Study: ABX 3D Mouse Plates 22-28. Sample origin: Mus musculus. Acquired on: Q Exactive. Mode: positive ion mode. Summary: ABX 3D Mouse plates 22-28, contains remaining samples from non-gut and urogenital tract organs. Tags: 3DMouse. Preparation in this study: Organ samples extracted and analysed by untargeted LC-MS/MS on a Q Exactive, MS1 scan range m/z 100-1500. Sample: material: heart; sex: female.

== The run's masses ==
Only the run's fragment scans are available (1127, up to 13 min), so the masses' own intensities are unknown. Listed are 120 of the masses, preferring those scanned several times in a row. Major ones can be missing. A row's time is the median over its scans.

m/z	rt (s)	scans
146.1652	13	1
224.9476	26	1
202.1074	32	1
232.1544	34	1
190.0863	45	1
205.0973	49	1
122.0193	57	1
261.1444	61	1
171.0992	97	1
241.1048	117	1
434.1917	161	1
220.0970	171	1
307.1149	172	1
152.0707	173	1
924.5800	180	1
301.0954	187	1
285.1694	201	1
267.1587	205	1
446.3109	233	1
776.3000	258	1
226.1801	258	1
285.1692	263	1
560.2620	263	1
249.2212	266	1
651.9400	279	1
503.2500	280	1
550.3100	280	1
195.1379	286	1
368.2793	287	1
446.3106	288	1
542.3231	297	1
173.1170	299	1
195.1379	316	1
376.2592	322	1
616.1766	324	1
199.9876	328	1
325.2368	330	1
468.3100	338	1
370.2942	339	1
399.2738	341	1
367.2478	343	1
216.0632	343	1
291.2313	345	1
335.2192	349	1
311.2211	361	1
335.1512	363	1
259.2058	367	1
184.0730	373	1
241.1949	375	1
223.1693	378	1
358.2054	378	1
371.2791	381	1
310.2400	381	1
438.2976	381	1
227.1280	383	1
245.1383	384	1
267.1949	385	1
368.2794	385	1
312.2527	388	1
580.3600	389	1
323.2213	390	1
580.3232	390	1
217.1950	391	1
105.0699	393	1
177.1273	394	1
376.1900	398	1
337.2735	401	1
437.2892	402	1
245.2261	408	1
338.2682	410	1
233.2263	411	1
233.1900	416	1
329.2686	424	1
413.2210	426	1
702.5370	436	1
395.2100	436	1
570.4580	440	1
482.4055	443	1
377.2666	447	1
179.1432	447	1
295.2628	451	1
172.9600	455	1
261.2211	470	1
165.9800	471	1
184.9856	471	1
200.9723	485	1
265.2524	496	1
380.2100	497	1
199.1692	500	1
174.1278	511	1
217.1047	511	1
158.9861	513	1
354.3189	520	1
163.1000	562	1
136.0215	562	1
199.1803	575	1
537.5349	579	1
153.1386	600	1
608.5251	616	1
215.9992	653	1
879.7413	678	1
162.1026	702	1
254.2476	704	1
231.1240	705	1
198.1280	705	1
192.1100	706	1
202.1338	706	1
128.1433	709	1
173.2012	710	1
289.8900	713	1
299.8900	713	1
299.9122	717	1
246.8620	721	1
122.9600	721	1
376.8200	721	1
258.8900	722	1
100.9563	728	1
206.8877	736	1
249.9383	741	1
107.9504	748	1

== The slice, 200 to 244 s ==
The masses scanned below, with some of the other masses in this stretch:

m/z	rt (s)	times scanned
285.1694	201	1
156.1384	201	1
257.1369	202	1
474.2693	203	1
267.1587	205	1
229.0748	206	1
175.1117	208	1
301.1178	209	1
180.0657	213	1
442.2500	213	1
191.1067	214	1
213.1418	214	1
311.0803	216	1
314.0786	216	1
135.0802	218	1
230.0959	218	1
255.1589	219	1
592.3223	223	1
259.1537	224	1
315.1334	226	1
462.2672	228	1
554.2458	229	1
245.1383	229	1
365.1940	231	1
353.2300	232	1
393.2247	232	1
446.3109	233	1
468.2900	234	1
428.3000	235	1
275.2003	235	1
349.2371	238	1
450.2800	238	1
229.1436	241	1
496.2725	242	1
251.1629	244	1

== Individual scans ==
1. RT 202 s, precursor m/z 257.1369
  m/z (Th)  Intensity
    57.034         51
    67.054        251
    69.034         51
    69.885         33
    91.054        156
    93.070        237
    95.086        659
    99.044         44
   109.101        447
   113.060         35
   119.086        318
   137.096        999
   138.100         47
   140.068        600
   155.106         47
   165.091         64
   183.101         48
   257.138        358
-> Composition C13H21O5+; not identified further.
Assigned peaks:
57.034: C3H5O+
67.054: C5H7+
69.034: C4H5O+
91.054: C7H7+
93.070: C7H9+
95.086: C7H11+
99.044: C5H7O2+
109.101: C8H13+
119.086: C9H11+
137.096: C9H13O+
155.106: C9H15O2+
165.091: C10H13O2+
183.101: C10H15O3+
257.138: C13H21O5+ (precursor)

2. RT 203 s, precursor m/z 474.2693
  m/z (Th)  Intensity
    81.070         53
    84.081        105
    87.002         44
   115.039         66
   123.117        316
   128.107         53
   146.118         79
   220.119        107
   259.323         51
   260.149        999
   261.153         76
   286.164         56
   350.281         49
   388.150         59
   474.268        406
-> Likely formula C23H39NO9 ([M+H]+, ion C23H40NO9+). Class: Carboxylic acids and derivatives.
Assigned peaks:
81.070: C6H9+
84.081: C5H10N+
115.039: C5H7O3+
123.117: C9H15+
128.107: C7H14NO+
146.118: C7H16NO2+
220.119: C9H18NO5+
260.149: C12H22NO5+
286.164: C14H24NO5+
474.268: C23H40NO9+ (precursor)
Ranked candidates for C23H39NO9 [M+H]+:
0.22 COC(=O)CCC(=O)OCCOCCN1C(C)(C)CC(OC(=O)CCC(=O)OC)CC1(C)C (in silico)
0.78 not listed

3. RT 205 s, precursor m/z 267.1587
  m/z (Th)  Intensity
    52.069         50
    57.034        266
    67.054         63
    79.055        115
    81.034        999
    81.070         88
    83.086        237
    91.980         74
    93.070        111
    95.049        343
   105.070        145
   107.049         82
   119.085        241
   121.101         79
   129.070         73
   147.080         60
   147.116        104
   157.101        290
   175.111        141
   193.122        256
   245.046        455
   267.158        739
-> Likely formula C15H22O4 ([M+H]+, ion C15H23O4+).
Assigned peaks:
57.034: C3H5O+
67.054: C5H7+
79.055: C6H7+
81.034: C5H5O+
81.070: C6H9+
83.086: C6H11+
93.070: C7H9+
95.049: C6H7O+
105.070: C8H9+
107.049: C7H7O+
119.085: C9H11+
121.101: C9H13+
129.070: C10H9+
147.080: C10H11O+
147.116: C11H15+
157.101: C12H13+
175.111: C12H15O+
193.122: C12H17O2+
267.158: C15H23O4+ (precursor)
Ranked candidates for C15H22O4 [M+H]+:
0.14 O=C(CCCCCCCc1ccco1)OCC1CO1 (in silico)
0.86 not listed

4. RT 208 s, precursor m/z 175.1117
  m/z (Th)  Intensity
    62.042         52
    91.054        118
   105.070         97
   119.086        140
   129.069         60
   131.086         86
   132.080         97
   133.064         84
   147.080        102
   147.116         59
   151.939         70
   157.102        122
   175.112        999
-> Composition C12H15O+; not identified further.
Assigned peaks:
91.054: C7H7+
105.070: C8H9+
119.086: C9H11+
129.069: C10H9+
131.086: C10H11+
133.064: C9H9O+
147.080: C10H11O+
147.116: C11H15+
157.102: C12H13+
175.112: C12H15O+ (precursor)

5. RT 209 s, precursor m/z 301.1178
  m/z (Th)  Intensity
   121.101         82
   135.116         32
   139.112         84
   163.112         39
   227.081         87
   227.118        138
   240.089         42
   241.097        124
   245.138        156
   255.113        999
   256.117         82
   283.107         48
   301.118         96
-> Likely formula C16H16N2O4 ([M+H]+, ion C16H17N2O4+).
Assigned peaks:
121.101: C9H13+
227.081: C13H11N2O2+
227.118: C14H15N2O+
241.097: C14H13N2O2+
255.113: C15H15N2O2+
283.107: C16H15N2O3+
301.118: C16H17N2O4+ (precursor)
Ranked candidates for C16H16N2O4 [M+H]+:
0.05 C=CC1=C(C)C(=CC2=C(C)C(=CCC(=O)O)C(=O)N2)NC1=O (in silico)
0.05 C=CC1=C(C)C(=O)NC1=CC1=C(C)C(=CCC(=O)O)C(=O)N1 (in silico)
0.90 not listed

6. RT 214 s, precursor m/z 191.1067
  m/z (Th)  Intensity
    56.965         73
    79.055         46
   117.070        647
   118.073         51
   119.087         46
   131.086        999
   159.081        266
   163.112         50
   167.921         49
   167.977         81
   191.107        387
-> Composition C12H15O2+; not identified further.
Assigned peaks:
79.055: C6H7+
117.070: C9H9+
131.086: C10H11+
159.081: C11H11O+
163.112: C11H15O+
191.107: C12H15O2+ (precursor)

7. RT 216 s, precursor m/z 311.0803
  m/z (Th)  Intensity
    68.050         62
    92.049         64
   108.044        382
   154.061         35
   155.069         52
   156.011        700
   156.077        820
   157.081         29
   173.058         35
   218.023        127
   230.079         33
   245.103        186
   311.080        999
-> [M+H]+ of Sulfadimethoxine (C12H14N4O4S); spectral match. COc1cc(NS(=O)(=O)c2ccc(N)cc2)nc(OC)n1 The isomer Sulfadoxine (COc1ncnc(NS(=O)(=O)c2ccc(N)cc2)c1OC) fits about as well.
Assigned peaks:
92.049: C6H6N+
108.044: C6H6NO+
154.061: C6H8N3O2+
156.011: C6H6NO2S+
156.077: C6H10N3O2+
218.023: C6H8N3O4S+
245.103: C12H13N4O2+
311.080: C12H15N4O4S+ (precursor)

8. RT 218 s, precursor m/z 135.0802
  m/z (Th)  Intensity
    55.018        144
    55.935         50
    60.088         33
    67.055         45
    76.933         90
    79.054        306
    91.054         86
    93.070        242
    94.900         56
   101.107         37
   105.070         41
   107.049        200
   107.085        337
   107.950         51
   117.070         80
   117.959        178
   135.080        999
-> Composition C9H11O+; not identified further.
Assigned peaks:
55.018: C3H3O+
67.055: C5H7+
79.054: C6H7+
91.054: C7H7+
93.070: C7H9+
105.070: C8H9+
107.049: C7H7O+
107.085: C8H11+
117.070: C9H9+
135.080: C9H11O+ (precursor)

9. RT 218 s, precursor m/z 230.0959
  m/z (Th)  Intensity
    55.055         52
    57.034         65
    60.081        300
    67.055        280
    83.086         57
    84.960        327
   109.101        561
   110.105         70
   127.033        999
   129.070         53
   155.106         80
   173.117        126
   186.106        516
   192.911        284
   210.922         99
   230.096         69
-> Composition C9H16N3O2S+; not identified further.
Assigned peaks:
55.055: C4H7+
57.034: C3H5O+
60.081: C3H10N+
67.055: C5H7+
83.086: C6H11+
109.101: C8H13+
127.033: C5H7N2S+
186.106: C8H16N3S+
230.096: C9H16N3O2S+ (precursor)

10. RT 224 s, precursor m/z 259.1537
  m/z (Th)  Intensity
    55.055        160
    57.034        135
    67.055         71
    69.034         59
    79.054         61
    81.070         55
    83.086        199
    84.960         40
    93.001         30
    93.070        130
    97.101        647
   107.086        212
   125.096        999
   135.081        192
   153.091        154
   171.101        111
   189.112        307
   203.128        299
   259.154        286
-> Likely formula C13H22O5 ([M+H]+, ion C13H23O5+).
Assigned peaks:
55.055: C4H7+
57.034: C3H5O+
67.055: C5H7+
69.034: C4H5O+
79.054: C6H7+
81.070: C6H9+
83.086: C6H11+
93.070: C7H9+
97.101: C7H13+
107.086: C8H11+
125.096: C8H13O+
135.081: C9H11O+
153.091: C9H13O2+
171.101: C9H15O3+
189.112: C9H17O4+
203.128: C10H19O4+
259.154: C13H23O5+ (precursor)
Ranked candidates for C13H22O5 [M+H]+:
0.05 COC(=O)CCCCCCCC(=O)OCC1CO1 (in silico)
0.04 9-[(3-methyloxiran-2-yl)methoxy]-9-oxononanoic acid, CC1OC1COC(=O)CCCCCCCC(=O)O
0.03 10-(oxiran-2-ylmethoxy)-10-oxodecanoic acid, O=C(O)CCCCCCCCC(=O)OCC1CO1
0.88 not listed

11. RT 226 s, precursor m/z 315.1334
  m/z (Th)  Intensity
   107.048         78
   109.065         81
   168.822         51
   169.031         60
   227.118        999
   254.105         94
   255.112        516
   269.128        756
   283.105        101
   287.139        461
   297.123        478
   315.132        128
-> Likely formula C17H18N2O4 ([M+H]+, ion C17H19N2O4+).
Assigned peaks:
107.048: C7H7O+
109.065: C7H9O+
227.118: C14H15N2O+
255.112: C15H15N2O2+
269.128: C16H17N2O2+
287.139: C16H19N2O3+
297.123: C17H17N2O3+
315.132: C17H19N2O4+ (precursor)

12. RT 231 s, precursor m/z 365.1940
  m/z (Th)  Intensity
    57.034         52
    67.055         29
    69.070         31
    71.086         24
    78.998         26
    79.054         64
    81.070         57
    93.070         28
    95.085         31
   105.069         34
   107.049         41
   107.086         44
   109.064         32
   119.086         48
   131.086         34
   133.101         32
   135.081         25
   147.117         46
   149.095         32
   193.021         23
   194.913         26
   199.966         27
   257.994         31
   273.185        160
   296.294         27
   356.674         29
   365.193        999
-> By mass alone: 147.117 C11H15+, 135.081 C9H11O+, 133.101 C10H13+, 131.086 C10H11+, 119.086 C9H11+, 107.086 C8H11+, 107.049 C7H7O+, 105.069 C8H9+, 95.085 C7H11+, 93.070 C7H9+, 81.070 C6H9+, 79.054 C6H7+, 71.086 C5H11+, 69.070 C5H9+, 67.055 C5H7+, 57.034 C3H5O+. No confident formula. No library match.

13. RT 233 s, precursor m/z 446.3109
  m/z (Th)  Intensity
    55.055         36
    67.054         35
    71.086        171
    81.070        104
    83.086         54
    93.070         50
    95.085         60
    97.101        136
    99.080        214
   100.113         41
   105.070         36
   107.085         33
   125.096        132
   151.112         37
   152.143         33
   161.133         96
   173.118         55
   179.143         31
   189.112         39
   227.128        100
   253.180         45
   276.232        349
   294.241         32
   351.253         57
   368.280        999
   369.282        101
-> Ion formula probably C23H44NO7+. Another ion of the same compound would help confirm this.
Assigned peaks:
71.086: C5H11+
81.070: C6H9+
83.086: C6H11+
93.070: C7H9+
95.085: C7H11+
97.101: C7H13+
99.080: C6H11O+
100.113: C6H14N+
125.096: C8H13O+
161.133: C12H17+
173.118: C9H17O3+
227.128: C12H19O4+
253.180: C15H25O3+
351.253: C21H35O4+
368.280: C21H38NO4+

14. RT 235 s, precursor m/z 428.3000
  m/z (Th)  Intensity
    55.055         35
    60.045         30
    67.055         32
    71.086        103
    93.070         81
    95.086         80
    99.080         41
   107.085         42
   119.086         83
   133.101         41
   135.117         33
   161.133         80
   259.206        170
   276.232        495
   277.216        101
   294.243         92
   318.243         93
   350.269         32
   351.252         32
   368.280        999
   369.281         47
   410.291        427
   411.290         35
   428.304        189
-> Likely formula C23H41NO6 ([M+H]+, ion C23H42NO6+).
Assigned peaks:
71.086: C5H11+
93.070: C7H9+
95.086: C7H11+
99.080: C6H11O+
107.085: C8H11+
119.086: C9H11+
133.101: C10H13+
161.133: C12H17+
276.232: C18H30NO+
277.216: C18H29O2+
294.243: C18H32NO2+
318.243: C20H32NO2+
368.280: C21H38NO4+
410.291: C23H40NO5+
428.304: C23H42NO6+ (precursor)

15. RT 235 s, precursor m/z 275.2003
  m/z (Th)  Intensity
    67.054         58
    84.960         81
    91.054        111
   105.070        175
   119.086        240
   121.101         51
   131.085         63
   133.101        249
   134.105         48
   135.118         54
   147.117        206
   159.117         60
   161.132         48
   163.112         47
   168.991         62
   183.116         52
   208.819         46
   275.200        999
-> Composition C18H27O2+; not identified further.
Assigned peaks:
67.054: C5H7+
91.054: C7H7+
105.070: C8H9+
119.086: C9H11+
121.101: C9H13+
131.085: C10H11+
133.101: C10H13+
135.118: C10H15+
147.117: C11H15+
159.117: C12H15+
161.132: C12H17+
163.112: C11H15O+
275.200: C18H27O2+ (precursor)

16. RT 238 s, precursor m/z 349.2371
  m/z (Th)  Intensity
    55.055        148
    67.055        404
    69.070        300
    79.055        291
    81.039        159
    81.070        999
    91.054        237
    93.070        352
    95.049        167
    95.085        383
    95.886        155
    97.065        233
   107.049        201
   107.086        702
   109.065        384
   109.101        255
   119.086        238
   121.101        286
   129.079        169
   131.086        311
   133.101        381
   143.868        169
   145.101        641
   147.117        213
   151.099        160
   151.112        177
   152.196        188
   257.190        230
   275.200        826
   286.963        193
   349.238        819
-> Composition C21H33O4+; not identified further.
Assigned peaks:
55.055: C4H7+
67.055: C5H7+
69.070: C5H9+
79.055: C6H7+
81.070: C6H9+
91.054: C7H7+
93.070: C7H9+
95.049: C6H7O+
95.085: C7H11+
97.065: C6H9O+
107.049: C7H7O+
107.086: C8H11+
109.065: C7H9O+
109.101: C8H13+
119.086: C9H11+
121.101: C9H13+
131.086: C10H11+
133.101: C10H13+
145.101: C11H13+
147.117: C11H15+
151.112: C10H15O+
257.190: C18H25O+
275.200: C18H27O2+
349.238: C21H33O4+ (precursor)

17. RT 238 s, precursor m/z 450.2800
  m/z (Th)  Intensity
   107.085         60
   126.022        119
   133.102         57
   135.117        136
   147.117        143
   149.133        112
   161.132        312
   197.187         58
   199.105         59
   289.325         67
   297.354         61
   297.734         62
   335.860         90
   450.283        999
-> By mass alone: 161.132 C12H17+, 149.133 C11H17+, 147.117 C11H15+, 135.117 C10H15+, 133.102 C10H13+. No confident formula. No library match.

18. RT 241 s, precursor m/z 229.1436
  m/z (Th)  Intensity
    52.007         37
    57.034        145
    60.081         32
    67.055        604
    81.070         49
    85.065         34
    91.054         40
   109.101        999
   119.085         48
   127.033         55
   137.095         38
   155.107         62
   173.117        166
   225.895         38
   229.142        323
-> Likely formula C12H20O4 ([M+H]+, ion C12H21O4+).
Assigned peaks:
57.034: C3H5O+
67.055: C5H7+
81.070: C6H9+
109.101: C8H13+
119.085: C9H11+
155.107: C9H15O2+
173.117: C9H17O3+
229.142: C12H21O4+ (precursor)

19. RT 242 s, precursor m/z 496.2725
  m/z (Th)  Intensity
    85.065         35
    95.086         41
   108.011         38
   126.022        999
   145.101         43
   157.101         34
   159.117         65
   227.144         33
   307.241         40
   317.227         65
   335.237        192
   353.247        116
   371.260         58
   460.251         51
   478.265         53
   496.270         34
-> Likely formula C26H41NO6S ([M+H]+, ion C26H42NO6S+).
Assigned peaks:
95.086: C7H11+
126.022: C2H8NO3S+
145.101: C11H13+
159.117: C12H15+
317.227: C24H29+
335.237: C24H31O+
353.247: C24H33O2+
460.251: C26H38NO4S+
496.270: C26H42NO6S+ (precursor)

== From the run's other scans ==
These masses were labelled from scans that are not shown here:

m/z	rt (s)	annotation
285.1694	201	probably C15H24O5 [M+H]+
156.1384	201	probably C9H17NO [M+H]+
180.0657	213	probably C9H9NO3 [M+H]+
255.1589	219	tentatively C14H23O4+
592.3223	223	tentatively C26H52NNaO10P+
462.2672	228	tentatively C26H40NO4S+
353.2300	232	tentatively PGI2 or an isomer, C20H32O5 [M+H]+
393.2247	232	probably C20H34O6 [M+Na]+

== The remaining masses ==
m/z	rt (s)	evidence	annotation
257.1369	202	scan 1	C13H21O5+
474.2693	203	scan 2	probably C23H39NO9 [M+H]+
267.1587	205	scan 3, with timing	probably [M+H-H2O]+ of the molecule that gives 285.1694 (C15H24O5)
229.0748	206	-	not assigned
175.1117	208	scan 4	C12H15O+
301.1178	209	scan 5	probably C16H16N2O4 [M+H]+
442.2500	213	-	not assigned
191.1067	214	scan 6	C12H15O2+
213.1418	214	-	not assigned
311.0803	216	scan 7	putatively Sulfadimethoxine or an isomer, C12H14N4O4S [M+H]+, often an added standard
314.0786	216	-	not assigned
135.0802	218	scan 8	C9H11O+
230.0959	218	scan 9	C9H16N3O2S+
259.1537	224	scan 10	probably C13H22O5 [M+H]+
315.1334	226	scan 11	probably C17H18N2O4 [M+H]+
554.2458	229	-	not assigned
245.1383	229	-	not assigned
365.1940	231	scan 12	not assigned
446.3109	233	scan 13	tentatively C23H44NO7+
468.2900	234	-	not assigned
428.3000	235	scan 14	probably C23H41NO6 [M+H]+
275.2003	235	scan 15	C18H27O2+
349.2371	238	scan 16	C21H33O4+
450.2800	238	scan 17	not assigned
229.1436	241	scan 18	probably C12H20O4 [M+H]+
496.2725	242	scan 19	probably C26H41NO6S [M+H]+
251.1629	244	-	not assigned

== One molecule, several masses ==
- At 201 s, 2 masses probably come from one molecule, C15H24O5: 285.1694 [M+H]+ and 267.1587 [M+H-H2O]+.